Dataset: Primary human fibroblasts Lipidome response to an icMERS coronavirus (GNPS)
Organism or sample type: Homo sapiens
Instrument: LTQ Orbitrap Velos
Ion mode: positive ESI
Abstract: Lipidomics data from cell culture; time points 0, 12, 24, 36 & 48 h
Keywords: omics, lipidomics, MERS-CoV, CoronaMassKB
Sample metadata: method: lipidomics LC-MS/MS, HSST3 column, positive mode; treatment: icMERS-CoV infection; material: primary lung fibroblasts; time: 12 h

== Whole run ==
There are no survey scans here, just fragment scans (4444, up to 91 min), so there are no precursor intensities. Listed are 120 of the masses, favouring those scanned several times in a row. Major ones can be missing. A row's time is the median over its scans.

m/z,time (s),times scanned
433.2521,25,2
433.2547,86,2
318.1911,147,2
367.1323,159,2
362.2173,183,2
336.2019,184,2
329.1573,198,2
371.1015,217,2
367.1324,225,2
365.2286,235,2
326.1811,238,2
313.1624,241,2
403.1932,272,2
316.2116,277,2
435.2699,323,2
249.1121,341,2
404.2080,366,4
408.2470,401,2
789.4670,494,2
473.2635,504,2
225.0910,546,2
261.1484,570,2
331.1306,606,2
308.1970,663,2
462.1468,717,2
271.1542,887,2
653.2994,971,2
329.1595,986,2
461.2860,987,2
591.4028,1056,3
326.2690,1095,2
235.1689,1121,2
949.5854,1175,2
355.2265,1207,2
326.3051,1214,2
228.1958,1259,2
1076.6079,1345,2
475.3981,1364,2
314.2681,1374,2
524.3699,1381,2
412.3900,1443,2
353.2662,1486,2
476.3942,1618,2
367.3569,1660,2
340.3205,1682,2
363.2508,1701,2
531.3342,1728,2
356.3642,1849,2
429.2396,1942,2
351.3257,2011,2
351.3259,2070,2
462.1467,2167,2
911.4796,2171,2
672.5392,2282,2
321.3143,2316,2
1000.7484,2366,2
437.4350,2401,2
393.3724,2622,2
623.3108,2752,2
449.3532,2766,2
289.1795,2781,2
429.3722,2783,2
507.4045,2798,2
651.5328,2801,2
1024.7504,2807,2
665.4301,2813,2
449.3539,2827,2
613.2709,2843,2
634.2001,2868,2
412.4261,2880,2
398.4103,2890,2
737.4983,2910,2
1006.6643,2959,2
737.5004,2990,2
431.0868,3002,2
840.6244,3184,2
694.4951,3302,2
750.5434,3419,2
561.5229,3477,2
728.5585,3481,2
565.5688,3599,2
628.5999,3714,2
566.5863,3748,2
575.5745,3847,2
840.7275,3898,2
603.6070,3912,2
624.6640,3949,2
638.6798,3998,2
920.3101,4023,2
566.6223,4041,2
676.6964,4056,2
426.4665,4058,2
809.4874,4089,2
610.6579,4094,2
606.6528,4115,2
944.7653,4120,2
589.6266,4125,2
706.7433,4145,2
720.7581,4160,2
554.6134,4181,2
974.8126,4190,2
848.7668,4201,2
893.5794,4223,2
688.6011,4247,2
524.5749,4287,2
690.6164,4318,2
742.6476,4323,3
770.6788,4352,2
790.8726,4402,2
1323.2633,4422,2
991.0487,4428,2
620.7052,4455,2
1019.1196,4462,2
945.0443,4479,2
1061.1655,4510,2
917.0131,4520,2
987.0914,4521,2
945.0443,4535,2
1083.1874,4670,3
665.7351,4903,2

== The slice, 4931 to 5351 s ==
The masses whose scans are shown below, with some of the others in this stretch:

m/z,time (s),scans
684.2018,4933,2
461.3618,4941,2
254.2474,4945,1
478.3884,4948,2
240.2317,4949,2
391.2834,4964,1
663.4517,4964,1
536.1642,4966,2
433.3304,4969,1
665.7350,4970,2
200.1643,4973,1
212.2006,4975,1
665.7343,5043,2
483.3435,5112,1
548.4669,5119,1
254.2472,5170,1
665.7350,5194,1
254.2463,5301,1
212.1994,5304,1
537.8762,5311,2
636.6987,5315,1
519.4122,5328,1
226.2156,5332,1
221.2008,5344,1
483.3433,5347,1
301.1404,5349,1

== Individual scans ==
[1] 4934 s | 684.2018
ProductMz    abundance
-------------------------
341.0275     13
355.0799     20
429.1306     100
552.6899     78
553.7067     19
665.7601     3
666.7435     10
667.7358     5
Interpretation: Likely siloxane background ion. This scan alone may not settle the call.

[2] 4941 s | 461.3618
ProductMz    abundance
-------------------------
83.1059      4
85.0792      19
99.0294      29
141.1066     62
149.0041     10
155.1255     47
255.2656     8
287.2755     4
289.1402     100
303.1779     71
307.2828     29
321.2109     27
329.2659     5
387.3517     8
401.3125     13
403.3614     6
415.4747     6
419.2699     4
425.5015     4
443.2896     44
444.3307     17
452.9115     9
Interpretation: Ion formula probably C29H49O4+. This scan alone may not settle the call. Some main peaks are unassigned, so the spectrum may be mixed.

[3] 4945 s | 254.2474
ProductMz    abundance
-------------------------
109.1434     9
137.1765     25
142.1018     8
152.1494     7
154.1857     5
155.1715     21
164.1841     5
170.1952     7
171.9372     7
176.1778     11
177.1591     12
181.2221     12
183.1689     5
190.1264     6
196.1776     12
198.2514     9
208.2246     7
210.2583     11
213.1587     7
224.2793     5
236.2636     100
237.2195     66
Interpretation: Ion formula probably C16H32NO+. Some main peaks are unassigned, so the spectrum may be mixed.

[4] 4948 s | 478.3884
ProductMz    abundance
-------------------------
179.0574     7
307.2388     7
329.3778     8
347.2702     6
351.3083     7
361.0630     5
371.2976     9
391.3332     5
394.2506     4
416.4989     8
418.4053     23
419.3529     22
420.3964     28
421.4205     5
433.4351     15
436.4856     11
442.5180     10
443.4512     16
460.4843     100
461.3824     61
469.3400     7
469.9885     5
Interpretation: Ion formula probably C29H52NO4+.

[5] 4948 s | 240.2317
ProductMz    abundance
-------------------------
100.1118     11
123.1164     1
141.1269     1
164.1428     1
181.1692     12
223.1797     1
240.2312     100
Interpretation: Ion formula probably C15H30NO+.

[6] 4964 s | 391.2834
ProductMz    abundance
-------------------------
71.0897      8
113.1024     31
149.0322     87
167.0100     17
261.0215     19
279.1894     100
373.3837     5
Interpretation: Ion formula probably C24H39O4+. Some main peaks are unassigned, so the spectrum may be mixed.

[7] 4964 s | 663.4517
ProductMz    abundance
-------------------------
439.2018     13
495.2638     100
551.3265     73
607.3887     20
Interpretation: [M+H]+ of C42H63O4P; probably Tris(2,4-di-tert-butylphenyl)phosphate, CC(C)(C)c1ccc(OP(=O)(Oc2ccc(C(C)(C)C)cc2C(C)(C)C)Oc2ccc(C(C)(C)C)cc2C(C)(C)C)c(C(C)(C)C)c1 or a near isomer. Class: Organic phosphoric acids and derivatives.
Assigned peaks: 439.2018 = C26H32O4P+ | 495.2638 = C30H40O4P+ | 551.3265 = C34H48O4P+ | 607.3887 = C38H56O4P+
Chance of each structure for C42H63O4P [M+H]+: Tris(2,4-di-tert-butylphenyl)phosphate, CC(C)(C)c1ccc(OP(=O)(Oc2ccc(C(C)(C)C)cc2C(C)(C)C)Oc2ccc(C(C)(C)C)cc2C(C)(C)C)c(C(C)(C)C)c1: 0.49 | tris(3,5-ditert-butylphenyl) phosphate, CC(C)(C)c1cc(OP(=O)(Oc2cc(C(C)(C)C)cc(C(C)(C)C)c2)Oc2cc(C(C)(C)C)cc(C(C)(C)C)c2)cc(C(C)(C)C)c1: 0.04 | none of these: 0.47

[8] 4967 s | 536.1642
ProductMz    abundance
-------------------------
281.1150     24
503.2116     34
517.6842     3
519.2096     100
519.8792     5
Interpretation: Likely siloxane background ion. This scan alone may not settle the call.

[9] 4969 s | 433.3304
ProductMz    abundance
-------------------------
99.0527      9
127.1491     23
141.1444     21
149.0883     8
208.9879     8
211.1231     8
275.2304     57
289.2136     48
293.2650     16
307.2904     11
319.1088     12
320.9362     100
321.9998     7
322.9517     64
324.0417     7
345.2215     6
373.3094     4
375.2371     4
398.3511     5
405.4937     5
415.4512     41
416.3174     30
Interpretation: Ion formula probably C27H45O4+. Some main peaks are unassigned, so the spectrum may be mixed.

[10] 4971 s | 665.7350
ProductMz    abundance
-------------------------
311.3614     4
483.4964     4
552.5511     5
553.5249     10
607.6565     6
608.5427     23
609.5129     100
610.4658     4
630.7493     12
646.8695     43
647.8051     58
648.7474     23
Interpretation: Likely inorganic or metal-containing ion. This scan alone may not settle the call.

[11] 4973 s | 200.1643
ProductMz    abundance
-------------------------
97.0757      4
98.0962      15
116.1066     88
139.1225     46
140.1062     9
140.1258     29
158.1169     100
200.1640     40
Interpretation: Likely formula C11H21NO2 ([M+H]+, ion C11H22NO2+).
Assigned peaks: 98.0962 = C6H12N+ | 116.1066 = C6H14NO+ | 140.1062 = C8H14NO+ | 158.1169 = C8H16NO2+ | 200.1640 = C11H22NO2+ (precursor)

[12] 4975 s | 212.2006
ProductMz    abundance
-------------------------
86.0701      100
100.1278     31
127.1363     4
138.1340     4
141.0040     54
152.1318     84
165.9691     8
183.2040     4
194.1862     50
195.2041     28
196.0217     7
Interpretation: Ion formula probably C13H26NO+. Some main peaks are unassigned, so the spectrum may be mixed.

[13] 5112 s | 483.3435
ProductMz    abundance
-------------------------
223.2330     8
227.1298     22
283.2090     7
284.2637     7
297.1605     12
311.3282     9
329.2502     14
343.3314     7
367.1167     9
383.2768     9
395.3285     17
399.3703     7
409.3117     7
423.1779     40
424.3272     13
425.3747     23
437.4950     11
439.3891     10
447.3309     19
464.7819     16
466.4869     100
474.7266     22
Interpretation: Ion formula probably C29H48NaO4+. This ion alone may not settle the call.

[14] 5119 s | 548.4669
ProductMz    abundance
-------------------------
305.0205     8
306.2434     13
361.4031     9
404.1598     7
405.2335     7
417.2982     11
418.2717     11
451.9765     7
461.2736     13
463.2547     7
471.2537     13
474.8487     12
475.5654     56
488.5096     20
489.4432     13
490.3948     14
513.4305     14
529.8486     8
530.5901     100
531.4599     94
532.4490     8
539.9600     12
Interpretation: Ion formula probably C34H62NO4+. This scan alone may not settle the call.

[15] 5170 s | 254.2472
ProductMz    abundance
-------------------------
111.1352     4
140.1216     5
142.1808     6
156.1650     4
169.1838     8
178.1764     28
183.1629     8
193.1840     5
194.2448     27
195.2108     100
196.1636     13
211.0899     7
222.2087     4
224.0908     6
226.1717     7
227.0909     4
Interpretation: Ion formula probably C16H32NO+.
Assigned peaks: 195.2108 = C14H27+

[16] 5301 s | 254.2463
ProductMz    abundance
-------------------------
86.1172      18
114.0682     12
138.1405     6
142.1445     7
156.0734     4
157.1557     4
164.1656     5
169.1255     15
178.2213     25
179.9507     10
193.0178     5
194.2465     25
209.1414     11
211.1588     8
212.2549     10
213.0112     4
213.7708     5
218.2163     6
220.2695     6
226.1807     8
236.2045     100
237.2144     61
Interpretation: Ion formula probably C16H32NO+. This scan alone may not settle the call. Some main peaks are unassigned, so the spectrum may be mixed.

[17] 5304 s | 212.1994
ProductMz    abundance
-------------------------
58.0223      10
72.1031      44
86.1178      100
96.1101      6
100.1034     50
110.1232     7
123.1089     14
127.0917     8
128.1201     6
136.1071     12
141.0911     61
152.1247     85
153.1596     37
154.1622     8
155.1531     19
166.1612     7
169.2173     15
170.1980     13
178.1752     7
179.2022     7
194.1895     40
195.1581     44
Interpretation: Ion formula probably C13H26NO+. This scan alone may not settle the call. Some main peaks are unassigned, so the spectrum may be mixed.

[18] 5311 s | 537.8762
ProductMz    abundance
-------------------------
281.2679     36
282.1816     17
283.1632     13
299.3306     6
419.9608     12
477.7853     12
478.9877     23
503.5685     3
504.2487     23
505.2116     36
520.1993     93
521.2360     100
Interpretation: Likely inorganic or metal-containing ion. This scan alone may not settle the call.

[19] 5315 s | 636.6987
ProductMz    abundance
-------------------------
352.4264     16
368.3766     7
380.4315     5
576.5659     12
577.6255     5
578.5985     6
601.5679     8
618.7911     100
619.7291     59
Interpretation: Likely inorganic or metal-containing ion.

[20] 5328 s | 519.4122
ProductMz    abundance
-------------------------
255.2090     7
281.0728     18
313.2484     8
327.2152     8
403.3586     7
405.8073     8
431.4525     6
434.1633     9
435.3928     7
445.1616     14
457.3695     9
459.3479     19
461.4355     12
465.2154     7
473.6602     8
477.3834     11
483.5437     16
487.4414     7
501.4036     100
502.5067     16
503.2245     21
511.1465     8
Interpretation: Precursor loses H2O to 501.4036. Ranked ion formulas (unconfirmed): C31H55N2O4+, score 0.60. The first would be C31H54N2O4 as [M+H]+. If C31H55N2O4+: assigned ions: 501.4036 C31H53N2O3+, 459.3479 C29H47O4+, 457.3695 C30H49O3+, 435.3928 C27H51N2O2+, 403.3586 C27H47O2+, 313.2484 C17H33N2O3+, 255.2090 C19H27+.

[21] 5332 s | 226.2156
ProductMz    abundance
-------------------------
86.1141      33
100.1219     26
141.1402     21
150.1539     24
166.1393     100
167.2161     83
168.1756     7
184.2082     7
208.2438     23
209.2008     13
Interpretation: Ion formula probably C14H28NO+. This scan alone may not settle the call. Some main peaks are unassigned, so the spectrum may be mixed.

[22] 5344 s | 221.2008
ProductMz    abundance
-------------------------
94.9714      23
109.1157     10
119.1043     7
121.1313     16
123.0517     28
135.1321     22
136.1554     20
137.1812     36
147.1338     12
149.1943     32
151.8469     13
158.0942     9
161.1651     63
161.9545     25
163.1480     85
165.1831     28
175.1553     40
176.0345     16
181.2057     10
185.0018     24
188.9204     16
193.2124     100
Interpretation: Small ions: 163.1480 C12H19+.

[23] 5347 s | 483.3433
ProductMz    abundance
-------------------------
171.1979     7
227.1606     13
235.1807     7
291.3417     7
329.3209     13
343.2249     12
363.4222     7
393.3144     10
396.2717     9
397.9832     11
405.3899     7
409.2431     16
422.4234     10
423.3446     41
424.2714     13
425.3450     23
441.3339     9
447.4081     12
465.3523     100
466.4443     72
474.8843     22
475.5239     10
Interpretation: Ion formula probably C29H48NaO4+. This ion alone may not settle the call.

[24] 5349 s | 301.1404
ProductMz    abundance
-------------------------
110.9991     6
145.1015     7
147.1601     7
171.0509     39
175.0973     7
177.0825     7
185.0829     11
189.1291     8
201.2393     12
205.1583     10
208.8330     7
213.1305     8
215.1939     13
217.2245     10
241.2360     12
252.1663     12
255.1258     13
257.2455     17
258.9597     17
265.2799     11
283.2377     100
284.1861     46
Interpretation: Small ions: 147.1601 C6H19N4+, 145.1015 C11H13+.

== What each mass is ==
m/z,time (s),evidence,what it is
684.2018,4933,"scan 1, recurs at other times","probably a siloxane background ion (perhaps background, or a peak's tail)"
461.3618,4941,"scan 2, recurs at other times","tentatively C29H49O4+ (the spectrum may be mixed) (perhaps background, or a peak's tail)"
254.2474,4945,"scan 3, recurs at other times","tentatively C16H32NO+ (the spectrum may be mixed) (perhaps background, or a peak's tail)"
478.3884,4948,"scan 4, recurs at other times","tentatively C29H52NO4+ (perhaps background, or a peak's tail)"
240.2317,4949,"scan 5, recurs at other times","tentatively C15H30NO+ (perhaps background, or a peak's tail)"
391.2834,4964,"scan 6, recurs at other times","tentatively C24H39O4+ (the spectrum may be mixed) (perhaps background, or a peak's tail)"
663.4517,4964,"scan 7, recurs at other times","likely Tris(2,4-di-tert-butylphenyl)phosphate or an isomer, C42H63O4P [M+H]+, usually a lab contaminant (perhaps background, or a peak's tail)"
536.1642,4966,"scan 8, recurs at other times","probably a siloxane background ion (perhaps background, or a peak's tail)"
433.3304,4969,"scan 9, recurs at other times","tentatively C27H45O4+ (the spectrum may be mixed) (perhaps background, or a peak's tail)"
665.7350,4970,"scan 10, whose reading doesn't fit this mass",unknown
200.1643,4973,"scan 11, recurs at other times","probably C11H21NO2 [M+H]+ (perhaps background, or a peak's tail)"
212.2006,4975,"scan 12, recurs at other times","tentatively C13H26NO+ (the spectrum may be mixed) (perhaps background, or a peak's tail)"
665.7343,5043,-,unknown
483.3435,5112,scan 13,tentatively C29H48NaO4+
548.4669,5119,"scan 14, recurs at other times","tentatively C34H62NO4+ (perhaps background, or a peak's tail)"
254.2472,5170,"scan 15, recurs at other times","tentatively C16H32NO+ (perhaps background, or a peak's tail)"
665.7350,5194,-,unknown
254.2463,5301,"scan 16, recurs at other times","tentatively C16H32NO+ (the spectrum may be mixed) (perhaps background, or a peak's tail)"
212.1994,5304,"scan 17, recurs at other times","tentatively C13H26NO+ (the spectrum may be mixed) (perhaps background, or a peak's tail)"
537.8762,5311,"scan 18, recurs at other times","probably an inorganic or metal-containing ion (perhaps background, or a peak's tail)"
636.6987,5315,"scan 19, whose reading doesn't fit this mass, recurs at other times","unknown (perhaps background, or a peak's tail)"
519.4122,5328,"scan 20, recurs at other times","unknown (perhaps background, or a peak's tail)"
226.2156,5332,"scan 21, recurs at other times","tentatively C14H28NO+ (the spectrum may be mixed) (perhaps background, or a peak's tail)"
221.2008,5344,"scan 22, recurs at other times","unknown (perhaps background, or a peak's tail)"
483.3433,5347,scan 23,tentatively C29H48NaO4+
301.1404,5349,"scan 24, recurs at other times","unknown (perhaps background, or a peak's tail)"